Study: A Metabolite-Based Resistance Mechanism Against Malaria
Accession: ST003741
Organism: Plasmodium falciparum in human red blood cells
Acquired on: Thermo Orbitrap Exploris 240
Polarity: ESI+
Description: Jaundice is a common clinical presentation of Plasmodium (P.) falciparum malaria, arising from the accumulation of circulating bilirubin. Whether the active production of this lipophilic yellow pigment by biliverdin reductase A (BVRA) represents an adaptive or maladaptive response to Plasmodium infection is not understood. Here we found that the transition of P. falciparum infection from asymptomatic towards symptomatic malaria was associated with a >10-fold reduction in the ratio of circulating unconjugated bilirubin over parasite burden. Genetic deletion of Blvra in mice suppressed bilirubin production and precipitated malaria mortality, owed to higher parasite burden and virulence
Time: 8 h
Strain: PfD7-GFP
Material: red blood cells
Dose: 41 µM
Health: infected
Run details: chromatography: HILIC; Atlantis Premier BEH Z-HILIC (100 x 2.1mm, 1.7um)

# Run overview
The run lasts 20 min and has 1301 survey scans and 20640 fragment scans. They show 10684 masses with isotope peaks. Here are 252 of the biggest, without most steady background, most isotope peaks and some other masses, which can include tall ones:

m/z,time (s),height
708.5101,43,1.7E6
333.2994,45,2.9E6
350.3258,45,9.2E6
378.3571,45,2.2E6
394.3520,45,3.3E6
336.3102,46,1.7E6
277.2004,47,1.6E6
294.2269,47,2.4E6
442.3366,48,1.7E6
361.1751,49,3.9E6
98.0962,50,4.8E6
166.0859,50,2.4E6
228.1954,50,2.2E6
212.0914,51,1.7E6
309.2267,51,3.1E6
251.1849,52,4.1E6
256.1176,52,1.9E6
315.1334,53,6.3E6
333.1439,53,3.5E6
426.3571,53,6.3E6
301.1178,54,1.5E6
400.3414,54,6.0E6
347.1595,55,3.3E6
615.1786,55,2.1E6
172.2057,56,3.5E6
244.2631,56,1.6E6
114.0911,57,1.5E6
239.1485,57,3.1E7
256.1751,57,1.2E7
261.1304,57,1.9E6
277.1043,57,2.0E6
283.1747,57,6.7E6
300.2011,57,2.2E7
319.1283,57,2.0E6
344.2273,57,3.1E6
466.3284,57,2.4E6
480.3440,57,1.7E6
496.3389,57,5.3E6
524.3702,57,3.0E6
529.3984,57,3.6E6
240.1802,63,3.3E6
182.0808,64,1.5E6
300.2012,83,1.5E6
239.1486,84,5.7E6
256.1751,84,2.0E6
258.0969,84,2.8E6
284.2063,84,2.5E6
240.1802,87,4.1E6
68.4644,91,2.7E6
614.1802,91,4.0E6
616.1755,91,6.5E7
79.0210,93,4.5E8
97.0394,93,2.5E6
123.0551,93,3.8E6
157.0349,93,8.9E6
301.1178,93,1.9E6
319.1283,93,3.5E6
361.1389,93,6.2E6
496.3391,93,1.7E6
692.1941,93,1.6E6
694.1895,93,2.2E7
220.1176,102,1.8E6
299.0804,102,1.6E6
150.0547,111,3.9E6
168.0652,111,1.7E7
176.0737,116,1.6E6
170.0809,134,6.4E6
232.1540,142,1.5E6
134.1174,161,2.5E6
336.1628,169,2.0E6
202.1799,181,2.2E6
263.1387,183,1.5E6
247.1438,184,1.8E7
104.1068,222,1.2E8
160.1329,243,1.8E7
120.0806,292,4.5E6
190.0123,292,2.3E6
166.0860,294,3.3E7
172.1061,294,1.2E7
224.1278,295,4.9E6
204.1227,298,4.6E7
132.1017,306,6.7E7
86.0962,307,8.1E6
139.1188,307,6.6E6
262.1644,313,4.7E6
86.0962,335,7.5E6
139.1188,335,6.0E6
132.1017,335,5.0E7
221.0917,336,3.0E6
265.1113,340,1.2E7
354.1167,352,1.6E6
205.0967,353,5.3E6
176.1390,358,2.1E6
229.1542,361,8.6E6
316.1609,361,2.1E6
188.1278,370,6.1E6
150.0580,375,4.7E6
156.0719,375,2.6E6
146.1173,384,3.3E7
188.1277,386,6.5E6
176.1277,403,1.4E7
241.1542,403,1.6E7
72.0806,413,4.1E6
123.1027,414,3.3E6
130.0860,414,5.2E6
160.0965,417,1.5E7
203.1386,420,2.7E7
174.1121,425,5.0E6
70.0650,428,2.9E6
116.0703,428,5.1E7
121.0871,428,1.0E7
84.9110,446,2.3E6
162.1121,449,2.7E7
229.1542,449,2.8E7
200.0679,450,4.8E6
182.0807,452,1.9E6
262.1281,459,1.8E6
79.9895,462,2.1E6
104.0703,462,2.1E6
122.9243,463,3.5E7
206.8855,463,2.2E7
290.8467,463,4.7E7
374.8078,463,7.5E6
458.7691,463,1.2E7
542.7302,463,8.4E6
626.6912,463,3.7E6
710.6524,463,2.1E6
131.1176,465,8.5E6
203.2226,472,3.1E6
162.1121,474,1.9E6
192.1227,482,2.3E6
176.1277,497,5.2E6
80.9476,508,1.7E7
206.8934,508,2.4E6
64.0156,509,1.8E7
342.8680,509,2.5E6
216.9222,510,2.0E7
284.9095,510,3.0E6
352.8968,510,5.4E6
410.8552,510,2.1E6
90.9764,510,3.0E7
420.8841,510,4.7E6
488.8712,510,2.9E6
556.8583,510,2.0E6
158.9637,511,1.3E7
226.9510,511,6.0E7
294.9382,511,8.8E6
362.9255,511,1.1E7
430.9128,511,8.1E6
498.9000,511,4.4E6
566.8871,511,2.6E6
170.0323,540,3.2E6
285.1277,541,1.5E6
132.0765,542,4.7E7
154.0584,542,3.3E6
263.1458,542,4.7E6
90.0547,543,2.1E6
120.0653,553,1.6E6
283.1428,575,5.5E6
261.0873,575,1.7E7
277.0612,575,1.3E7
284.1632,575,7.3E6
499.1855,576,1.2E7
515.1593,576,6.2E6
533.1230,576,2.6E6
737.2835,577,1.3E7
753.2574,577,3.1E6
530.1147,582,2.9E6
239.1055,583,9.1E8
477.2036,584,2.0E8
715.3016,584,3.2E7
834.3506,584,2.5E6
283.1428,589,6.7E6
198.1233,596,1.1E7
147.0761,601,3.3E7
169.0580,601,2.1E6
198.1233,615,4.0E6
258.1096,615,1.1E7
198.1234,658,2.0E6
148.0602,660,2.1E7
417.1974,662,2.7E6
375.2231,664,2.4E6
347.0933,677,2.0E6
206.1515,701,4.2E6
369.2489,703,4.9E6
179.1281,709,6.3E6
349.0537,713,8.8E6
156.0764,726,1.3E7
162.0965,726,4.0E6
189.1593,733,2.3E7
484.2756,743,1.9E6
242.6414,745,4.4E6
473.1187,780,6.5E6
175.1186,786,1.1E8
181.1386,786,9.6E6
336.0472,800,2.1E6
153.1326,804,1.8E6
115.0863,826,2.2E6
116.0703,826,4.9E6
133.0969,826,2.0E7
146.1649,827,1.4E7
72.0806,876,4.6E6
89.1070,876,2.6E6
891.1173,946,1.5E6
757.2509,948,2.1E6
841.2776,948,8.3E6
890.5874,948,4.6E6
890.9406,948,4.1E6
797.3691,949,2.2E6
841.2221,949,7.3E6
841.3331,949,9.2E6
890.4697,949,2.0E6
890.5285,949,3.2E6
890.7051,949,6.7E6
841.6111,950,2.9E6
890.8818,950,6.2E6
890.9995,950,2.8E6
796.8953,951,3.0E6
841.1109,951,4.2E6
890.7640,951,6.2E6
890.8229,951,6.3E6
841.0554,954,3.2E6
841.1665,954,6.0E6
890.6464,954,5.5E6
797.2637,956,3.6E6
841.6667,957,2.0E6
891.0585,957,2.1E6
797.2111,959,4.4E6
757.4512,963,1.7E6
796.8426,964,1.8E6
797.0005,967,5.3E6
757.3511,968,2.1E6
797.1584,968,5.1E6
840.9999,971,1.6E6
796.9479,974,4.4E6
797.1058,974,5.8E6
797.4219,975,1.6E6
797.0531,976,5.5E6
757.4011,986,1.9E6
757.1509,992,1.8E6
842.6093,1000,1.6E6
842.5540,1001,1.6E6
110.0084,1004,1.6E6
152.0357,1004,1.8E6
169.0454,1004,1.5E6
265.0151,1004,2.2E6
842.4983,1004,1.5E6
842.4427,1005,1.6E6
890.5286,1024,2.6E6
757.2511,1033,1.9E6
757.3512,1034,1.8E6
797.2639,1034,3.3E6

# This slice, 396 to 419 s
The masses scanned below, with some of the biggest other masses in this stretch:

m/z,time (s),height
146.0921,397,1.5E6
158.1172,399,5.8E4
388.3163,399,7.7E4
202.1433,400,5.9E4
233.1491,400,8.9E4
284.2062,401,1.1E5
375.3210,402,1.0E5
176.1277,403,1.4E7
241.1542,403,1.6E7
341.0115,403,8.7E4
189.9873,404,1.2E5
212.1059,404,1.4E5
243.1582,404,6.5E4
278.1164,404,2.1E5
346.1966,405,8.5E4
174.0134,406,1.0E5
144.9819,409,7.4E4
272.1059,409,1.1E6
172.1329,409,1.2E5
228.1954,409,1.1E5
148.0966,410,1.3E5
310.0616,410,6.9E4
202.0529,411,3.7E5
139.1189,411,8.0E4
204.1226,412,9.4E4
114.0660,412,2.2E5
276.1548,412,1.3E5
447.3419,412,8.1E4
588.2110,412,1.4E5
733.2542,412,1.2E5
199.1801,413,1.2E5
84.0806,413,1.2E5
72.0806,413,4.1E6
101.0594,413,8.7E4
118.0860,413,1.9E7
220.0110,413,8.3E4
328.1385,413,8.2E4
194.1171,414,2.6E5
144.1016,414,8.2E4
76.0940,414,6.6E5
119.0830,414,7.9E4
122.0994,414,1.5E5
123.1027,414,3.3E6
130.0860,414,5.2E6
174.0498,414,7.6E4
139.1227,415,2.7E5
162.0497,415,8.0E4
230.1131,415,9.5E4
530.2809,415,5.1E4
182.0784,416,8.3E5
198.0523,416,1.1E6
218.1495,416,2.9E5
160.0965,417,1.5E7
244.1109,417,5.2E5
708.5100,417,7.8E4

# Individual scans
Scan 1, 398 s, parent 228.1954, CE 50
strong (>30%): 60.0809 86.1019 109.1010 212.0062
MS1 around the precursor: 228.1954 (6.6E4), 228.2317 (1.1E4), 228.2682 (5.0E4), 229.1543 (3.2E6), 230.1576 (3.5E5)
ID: Ion formula C13H26NO2+; adduct and structure open.
Peak formulas, by exact mass: 60.0809: C3H10N+; 109.1010: C8H13+
Ranked candidates for C13H22O2 [M+NH4]+: Octahydro-2,5,5,8a-tetramethyl-7H-1-benzopyran-7-one, CC1CCC2C(C)(C)CC(=O)CC2(C)O1: 0.10; not listed: 0.90

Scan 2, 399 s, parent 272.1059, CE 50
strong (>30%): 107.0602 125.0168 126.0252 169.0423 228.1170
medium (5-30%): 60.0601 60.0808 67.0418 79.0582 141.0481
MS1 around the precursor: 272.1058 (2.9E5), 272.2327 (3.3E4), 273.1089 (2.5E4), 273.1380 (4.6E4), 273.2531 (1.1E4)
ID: Ion formula C11H18N3O3S+; adduct and structure open. Class: Carboxylic acids and derivatives.
Peak formulas, by exact mass: 60.0808: C3H10N+; 107.0602: C6H7N2+; 125.0168: C5H5N2S+; 126.0252: C5H6N2S+•; 141.0481: C6H9N2S+; 169.0423: C7H9N2OS+; 228.1170: C10H18N3OS+ loss of CO2

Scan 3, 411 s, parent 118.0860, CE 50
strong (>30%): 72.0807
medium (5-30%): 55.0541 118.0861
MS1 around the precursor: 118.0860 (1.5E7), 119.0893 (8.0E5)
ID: Ion formula C5H12NO2+; adduct and structure open. Class: Carboxylic acids and derivatives.
Peak formulas, by exact mass: 55.0541: C4H7+ loss of CH5NO2; 72.0807: C4H10N+ loss of CH2O2; 118.0861: C5H12NO2+ precursor

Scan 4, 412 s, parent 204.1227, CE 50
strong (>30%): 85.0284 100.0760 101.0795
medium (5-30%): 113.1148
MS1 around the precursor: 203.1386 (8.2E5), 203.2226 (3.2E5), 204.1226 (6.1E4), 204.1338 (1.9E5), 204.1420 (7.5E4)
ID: Ion formula C9H18NO4+; adduct and structure open.
Peak formulas, by exact mass: 85.0284: C4H5O2+; 100.0760: C5H10NO+

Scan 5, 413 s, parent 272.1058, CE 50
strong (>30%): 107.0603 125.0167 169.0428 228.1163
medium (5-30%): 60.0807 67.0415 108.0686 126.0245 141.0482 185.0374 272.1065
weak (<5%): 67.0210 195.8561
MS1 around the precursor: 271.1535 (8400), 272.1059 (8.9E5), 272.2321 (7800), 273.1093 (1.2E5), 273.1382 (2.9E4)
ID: Ion formula C11H18N3O3S+; adduct and structure open. Class: Carboxylic acids and derivatives.
Peak formulas, by exact mass: 60.0807: C3H10N+; 107.0603: C6H7N2+; 125.0167: C5H5N2S+; 126.0245: C5H6N2S+•; 141.0482: C6H9N2S+; 169.0428: C7H9N2OS+; 185.0374: C7H9N2O2S+ loss of C4H9NO; 228.1163: C10H18N3OS+ loss of CO2; 272.1065: C11H18N3O3S+ precursor

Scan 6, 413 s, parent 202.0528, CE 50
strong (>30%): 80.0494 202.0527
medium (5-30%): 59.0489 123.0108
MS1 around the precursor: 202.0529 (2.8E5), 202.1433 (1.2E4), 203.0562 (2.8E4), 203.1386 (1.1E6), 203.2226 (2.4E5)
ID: Ion formula C8H12NO3S+; adduct and structure open. Class: Pyridines and derivatives.
Peak formulas, by exact mass: 59.0489: C3H7O+; 80.0494: C5H6N+; 123.0108: C3H7O3S+ loss of C5H5N; 202.0527: C8H12NO3S+ precursor
Ranked candidates for C8H11NO3S [M+H]+: 3-pyridin-1-ium-1-ylpropane-1-sulfonic acid, O=S(=O)([O-])CCC[n+]1ccccc1: 0.15; not listed: 0.85

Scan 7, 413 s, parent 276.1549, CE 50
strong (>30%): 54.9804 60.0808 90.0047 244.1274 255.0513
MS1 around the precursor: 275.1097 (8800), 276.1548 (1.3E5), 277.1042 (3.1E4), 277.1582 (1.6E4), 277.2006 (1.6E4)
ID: Tentative composition C11H22N3O5+. A better scan would help confirm this.

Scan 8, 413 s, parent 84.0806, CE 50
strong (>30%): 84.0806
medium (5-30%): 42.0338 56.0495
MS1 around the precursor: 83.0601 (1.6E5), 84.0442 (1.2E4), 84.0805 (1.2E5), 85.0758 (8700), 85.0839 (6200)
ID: Ion formula C5H10N+; adduct and structure open.
Peak formulas, by exact mass: 42.0338: C2H4N+ loss of C3H6; 56.0495: C3H6N+ loss of C2H4; 84.0806: C5H10N+ precursor

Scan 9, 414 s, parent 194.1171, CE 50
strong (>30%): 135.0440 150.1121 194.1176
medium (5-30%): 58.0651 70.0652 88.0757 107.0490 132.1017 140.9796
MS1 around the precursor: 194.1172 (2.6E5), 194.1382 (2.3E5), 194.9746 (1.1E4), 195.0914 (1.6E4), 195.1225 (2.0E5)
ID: Precursor loses C3H9N to 135.0440. Low-mass fragments fit 107.0490 C7H7O+, 88.0757 C4H10NO+, 70.0652 C4H8N+, 58.0651 C3H8N+.

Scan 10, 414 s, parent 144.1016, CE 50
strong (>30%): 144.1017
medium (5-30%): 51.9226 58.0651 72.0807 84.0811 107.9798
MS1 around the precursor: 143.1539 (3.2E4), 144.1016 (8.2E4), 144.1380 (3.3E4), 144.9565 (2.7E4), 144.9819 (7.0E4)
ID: Ion formula C7H14NO2+; adduct and structure open.
Peak formulas, by exact mass: 58.0651: C3H8N+ loss of C4H6O2; 72.0807: C4H10N+ loss of C3H4O2; 84.0811: C5H10N+ loss of C2H4O2; 144.1017: C7H14NO2+ precursor

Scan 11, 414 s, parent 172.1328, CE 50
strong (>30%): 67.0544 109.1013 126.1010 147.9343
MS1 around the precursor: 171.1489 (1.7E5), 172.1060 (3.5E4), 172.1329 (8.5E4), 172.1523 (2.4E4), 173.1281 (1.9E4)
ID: Ion formula C9H18NO2+; adduct and structure open. Class: Carboxylic acids and derivatives.
Peak formulas, by exact mass: 67.0544: C5H7+; 109.1013: C8H13+ loss of CH5NO2

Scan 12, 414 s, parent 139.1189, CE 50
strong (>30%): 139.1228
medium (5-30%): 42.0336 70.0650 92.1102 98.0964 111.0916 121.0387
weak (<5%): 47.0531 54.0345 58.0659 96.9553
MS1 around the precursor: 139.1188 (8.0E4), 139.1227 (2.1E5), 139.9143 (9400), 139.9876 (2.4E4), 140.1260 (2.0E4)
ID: Unknown. The spectrum may be mixed.

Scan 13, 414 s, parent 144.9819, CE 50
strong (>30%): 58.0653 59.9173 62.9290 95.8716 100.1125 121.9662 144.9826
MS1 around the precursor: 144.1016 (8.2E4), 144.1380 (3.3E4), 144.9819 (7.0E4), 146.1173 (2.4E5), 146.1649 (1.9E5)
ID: Likely inorganic or metal-containing ion. A better scan would help confirm this. The spectrum may be mixed.

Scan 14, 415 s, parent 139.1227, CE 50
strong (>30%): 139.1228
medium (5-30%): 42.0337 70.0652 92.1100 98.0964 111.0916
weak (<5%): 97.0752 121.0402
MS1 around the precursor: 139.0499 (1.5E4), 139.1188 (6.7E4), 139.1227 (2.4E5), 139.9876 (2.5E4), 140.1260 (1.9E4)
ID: Ion formula C8H15N2+; adduct and structure open.
Peak formulas, by exact mass: 42.0337: C2H4N+ loss of C6H11N; 70.0652: C4H8N+ loss of C4H7N; 97.0752: C5H9N2+ loss of C3H6; 98.0964: C6H12N+ loss of C2H3N; 111.0916: C6H11N2+ loss of C2H4; 139.1228: C8H15N2+ precursor

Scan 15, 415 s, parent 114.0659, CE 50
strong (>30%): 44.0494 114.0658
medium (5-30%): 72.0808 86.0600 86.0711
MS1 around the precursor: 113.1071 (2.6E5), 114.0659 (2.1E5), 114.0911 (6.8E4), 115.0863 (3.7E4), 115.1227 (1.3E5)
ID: Likely Creatinine, CN1CC(=O)NC1=N (C4H7N3O, [M+H]+). Class: Carboxylic acids and derivatives.
Peak formulas, by exact mass: 44.0494: C2H6N+ loss of C2H2N2O; 86.0711: C3H8N3+ loss of CO; 114.0658: C4H8N3O+ precursor
Ranked candidates for C4H7N3O [M+H]+: Creatinine, CN1CC(=O)NC1=N: 0.87; not listed: 0.13

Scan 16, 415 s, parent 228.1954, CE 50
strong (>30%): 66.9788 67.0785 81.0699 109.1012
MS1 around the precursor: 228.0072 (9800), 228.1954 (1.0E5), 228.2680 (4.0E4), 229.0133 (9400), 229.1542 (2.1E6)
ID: Ion formula C13H26NO2+; adduct and structure open.
Peak formulas, by exact mass: 81.0699: C6H9+; 109.1012: C8H13+

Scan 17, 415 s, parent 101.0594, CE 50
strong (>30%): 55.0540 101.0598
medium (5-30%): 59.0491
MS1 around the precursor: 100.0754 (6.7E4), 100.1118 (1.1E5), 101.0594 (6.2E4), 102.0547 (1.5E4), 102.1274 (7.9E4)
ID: C5H9O2+; most likely C5H8O2 as [M+H]+. No structure assigned.
Peak formulas, by exact mass: 55.0540: C4H7+ loss of CH2O2; 59.0491: C3H7O+ loss of C2H2O; 101.0598: C5H9O2+ precursor
Ranked candidates for C5H8O2 [M+H]+: Acetylacetone, CC(=O)CC(C)=O: 0.28; CCC(=O)C(C)=O: 0.06; Tiglic acid, CC=C(C)C(=O)O: 0.04; 3,3-Dimethylacrylic acid, CC(C)=CC(=O)O: 0.04; 4,4-dimethyloxetan-2-one, CC1(C)CC(=O)O1: 0.03; not listed: 0.55

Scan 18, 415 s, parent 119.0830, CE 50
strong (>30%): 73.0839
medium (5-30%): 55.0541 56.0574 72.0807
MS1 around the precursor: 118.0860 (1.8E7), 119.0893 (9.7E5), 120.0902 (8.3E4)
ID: Low-mass fragments fit 72.0807 C4H10N+, 55.0541 C4H7+. The spectrum may be mixed.

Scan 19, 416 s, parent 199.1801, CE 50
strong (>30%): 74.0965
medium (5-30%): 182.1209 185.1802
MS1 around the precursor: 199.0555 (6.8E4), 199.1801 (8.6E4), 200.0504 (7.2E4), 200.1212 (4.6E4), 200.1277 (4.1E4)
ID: C11H23N2O+; most likely C11H22N2O as [M+H]+. No structure assigned.
Peak formulas, by exact mass: 74.0965: C4H12N+
Ranked candidates for C11H22N2O [M+H]+: 1-butyl-3-cyclohexylurea, CCCCNC(=O)NC1CCCCC1: 0.14; not listed: 0.86

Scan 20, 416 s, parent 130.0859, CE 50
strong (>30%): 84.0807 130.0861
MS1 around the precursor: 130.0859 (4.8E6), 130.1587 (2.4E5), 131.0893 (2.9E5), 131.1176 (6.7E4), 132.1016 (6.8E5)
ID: C6H12NO2+; most likely C6H11NO2 as [M+H]+. No structure assigned.
Peak formulas, by exact mass: 84.0807: C5H10N+ loss of CH2O2; 130.0861: C6H12NO2+ precursor
Ranked candidates for C6H11NO2 [M+H]+: Pipecolic acid, O=C(O)C1CCCCN1: 0.34; not listed: 0.66

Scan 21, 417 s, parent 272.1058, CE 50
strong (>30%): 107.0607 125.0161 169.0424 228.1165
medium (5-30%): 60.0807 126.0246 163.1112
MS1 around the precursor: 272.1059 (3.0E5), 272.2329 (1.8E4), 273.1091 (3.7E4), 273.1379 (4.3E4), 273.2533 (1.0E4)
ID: Ion formula C11H18N3O3S+; adduct and structure open. Class: Carboxylic acids and derivatives.
Peak formulas, by exact mass: 60.0807: C3H10N+; 107.0607: C6H7N2+; 125.0161: C5H5N2S+; 126.0246: C5H6N2S+•; 163.1112: C9H13N3+•; 169.0424: C7H9N2OS+; 228.1165: C10H18N3OS+ loss of CO2

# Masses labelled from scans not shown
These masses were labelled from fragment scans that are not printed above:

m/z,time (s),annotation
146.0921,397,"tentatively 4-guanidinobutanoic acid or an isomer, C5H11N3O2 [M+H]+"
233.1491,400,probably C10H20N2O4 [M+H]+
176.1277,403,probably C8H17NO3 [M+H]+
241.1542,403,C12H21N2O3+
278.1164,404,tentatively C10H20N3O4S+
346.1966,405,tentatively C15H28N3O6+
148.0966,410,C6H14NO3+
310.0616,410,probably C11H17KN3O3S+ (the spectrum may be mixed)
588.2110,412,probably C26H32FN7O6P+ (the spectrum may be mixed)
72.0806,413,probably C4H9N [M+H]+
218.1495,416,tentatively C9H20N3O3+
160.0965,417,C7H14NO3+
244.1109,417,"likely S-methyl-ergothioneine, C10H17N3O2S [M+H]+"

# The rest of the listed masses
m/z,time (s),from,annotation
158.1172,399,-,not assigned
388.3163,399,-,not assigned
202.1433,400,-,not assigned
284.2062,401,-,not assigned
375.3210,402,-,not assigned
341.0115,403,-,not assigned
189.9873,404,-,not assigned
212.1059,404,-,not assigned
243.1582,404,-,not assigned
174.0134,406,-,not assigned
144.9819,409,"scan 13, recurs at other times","probably an inorganic or metal-containing ion (perhaps background, or a peak's tail)"
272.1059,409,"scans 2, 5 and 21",C11H18N3O3S+
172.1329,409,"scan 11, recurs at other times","C9H18NO2+ (perhaps background, or a peak's tail)"
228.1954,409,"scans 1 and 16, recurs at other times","C13H26NO2+ (perhaps background, or a peak's tail)"
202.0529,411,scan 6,C8H12NO3S+
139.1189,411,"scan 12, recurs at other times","not assigned (perhaps background, or a peak's tail)"
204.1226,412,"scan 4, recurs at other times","C9H18NO4+ (perhaps background, or a peak's tail)"
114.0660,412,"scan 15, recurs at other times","likely Creatinine, C4H7N3O [M+H]+ (perhaps background, or a peak's tail)"
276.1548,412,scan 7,tentatively C11H22N3O5+
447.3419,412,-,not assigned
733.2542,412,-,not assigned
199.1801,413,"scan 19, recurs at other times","probably C11H22N2O [M+H]+ (perhaps background, or a peak's tail)"
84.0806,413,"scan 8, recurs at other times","C5H10N+ (perhaps background, or a peak's tail)"
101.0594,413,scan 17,probably C5H8O2 [M+H]+
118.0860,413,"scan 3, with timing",probably [M+NH4]+ of the molecule that gives 101.0594 (C5H8O2)
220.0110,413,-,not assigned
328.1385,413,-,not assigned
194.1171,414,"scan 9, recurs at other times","not assigned (perhaps background, or a peak's tail)"
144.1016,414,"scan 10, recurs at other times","C7H14NO2+ (perhaps background, or a peak's tail)"
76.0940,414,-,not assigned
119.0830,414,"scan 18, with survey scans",probably an isotope peak of 118.0860
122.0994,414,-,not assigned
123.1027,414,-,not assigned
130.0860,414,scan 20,probably C6H11NO2 [M+H]+
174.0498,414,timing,probably [M+2Na-H]+ of the molecule that gives 130.0860 (C6H11NO2)
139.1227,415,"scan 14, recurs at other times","C8H15N2+ (perhaps background, or a peak's tail)"
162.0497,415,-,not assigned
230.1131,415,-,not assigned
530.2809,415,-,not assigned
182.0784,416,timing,probably [M+Na]+ of the molecule that gives 160.0965 (C7H13NO3)
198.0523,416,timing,probably [M+K]+ of the molecule that gives 160.0965 (C7H13NO3)
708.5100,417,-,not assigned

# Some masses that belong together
- At 413 s, 2 masses probably come from one molecule, C5H8O2: 101.0594 [M+H]+ and 118.0860 [M+NH4]+.
- At 414 s, 2 masses probably come from one molecule, C6H11NO2: 130.0860 [M+H]+ and 174.0498 [M+2Na-H]+.
- At 417 s, 3 masses probably come from one molecule, C7H13NO3: 160.0965 [M+H]+, 182.0784 [M+Na]+ and 198.0523 [M+K]+.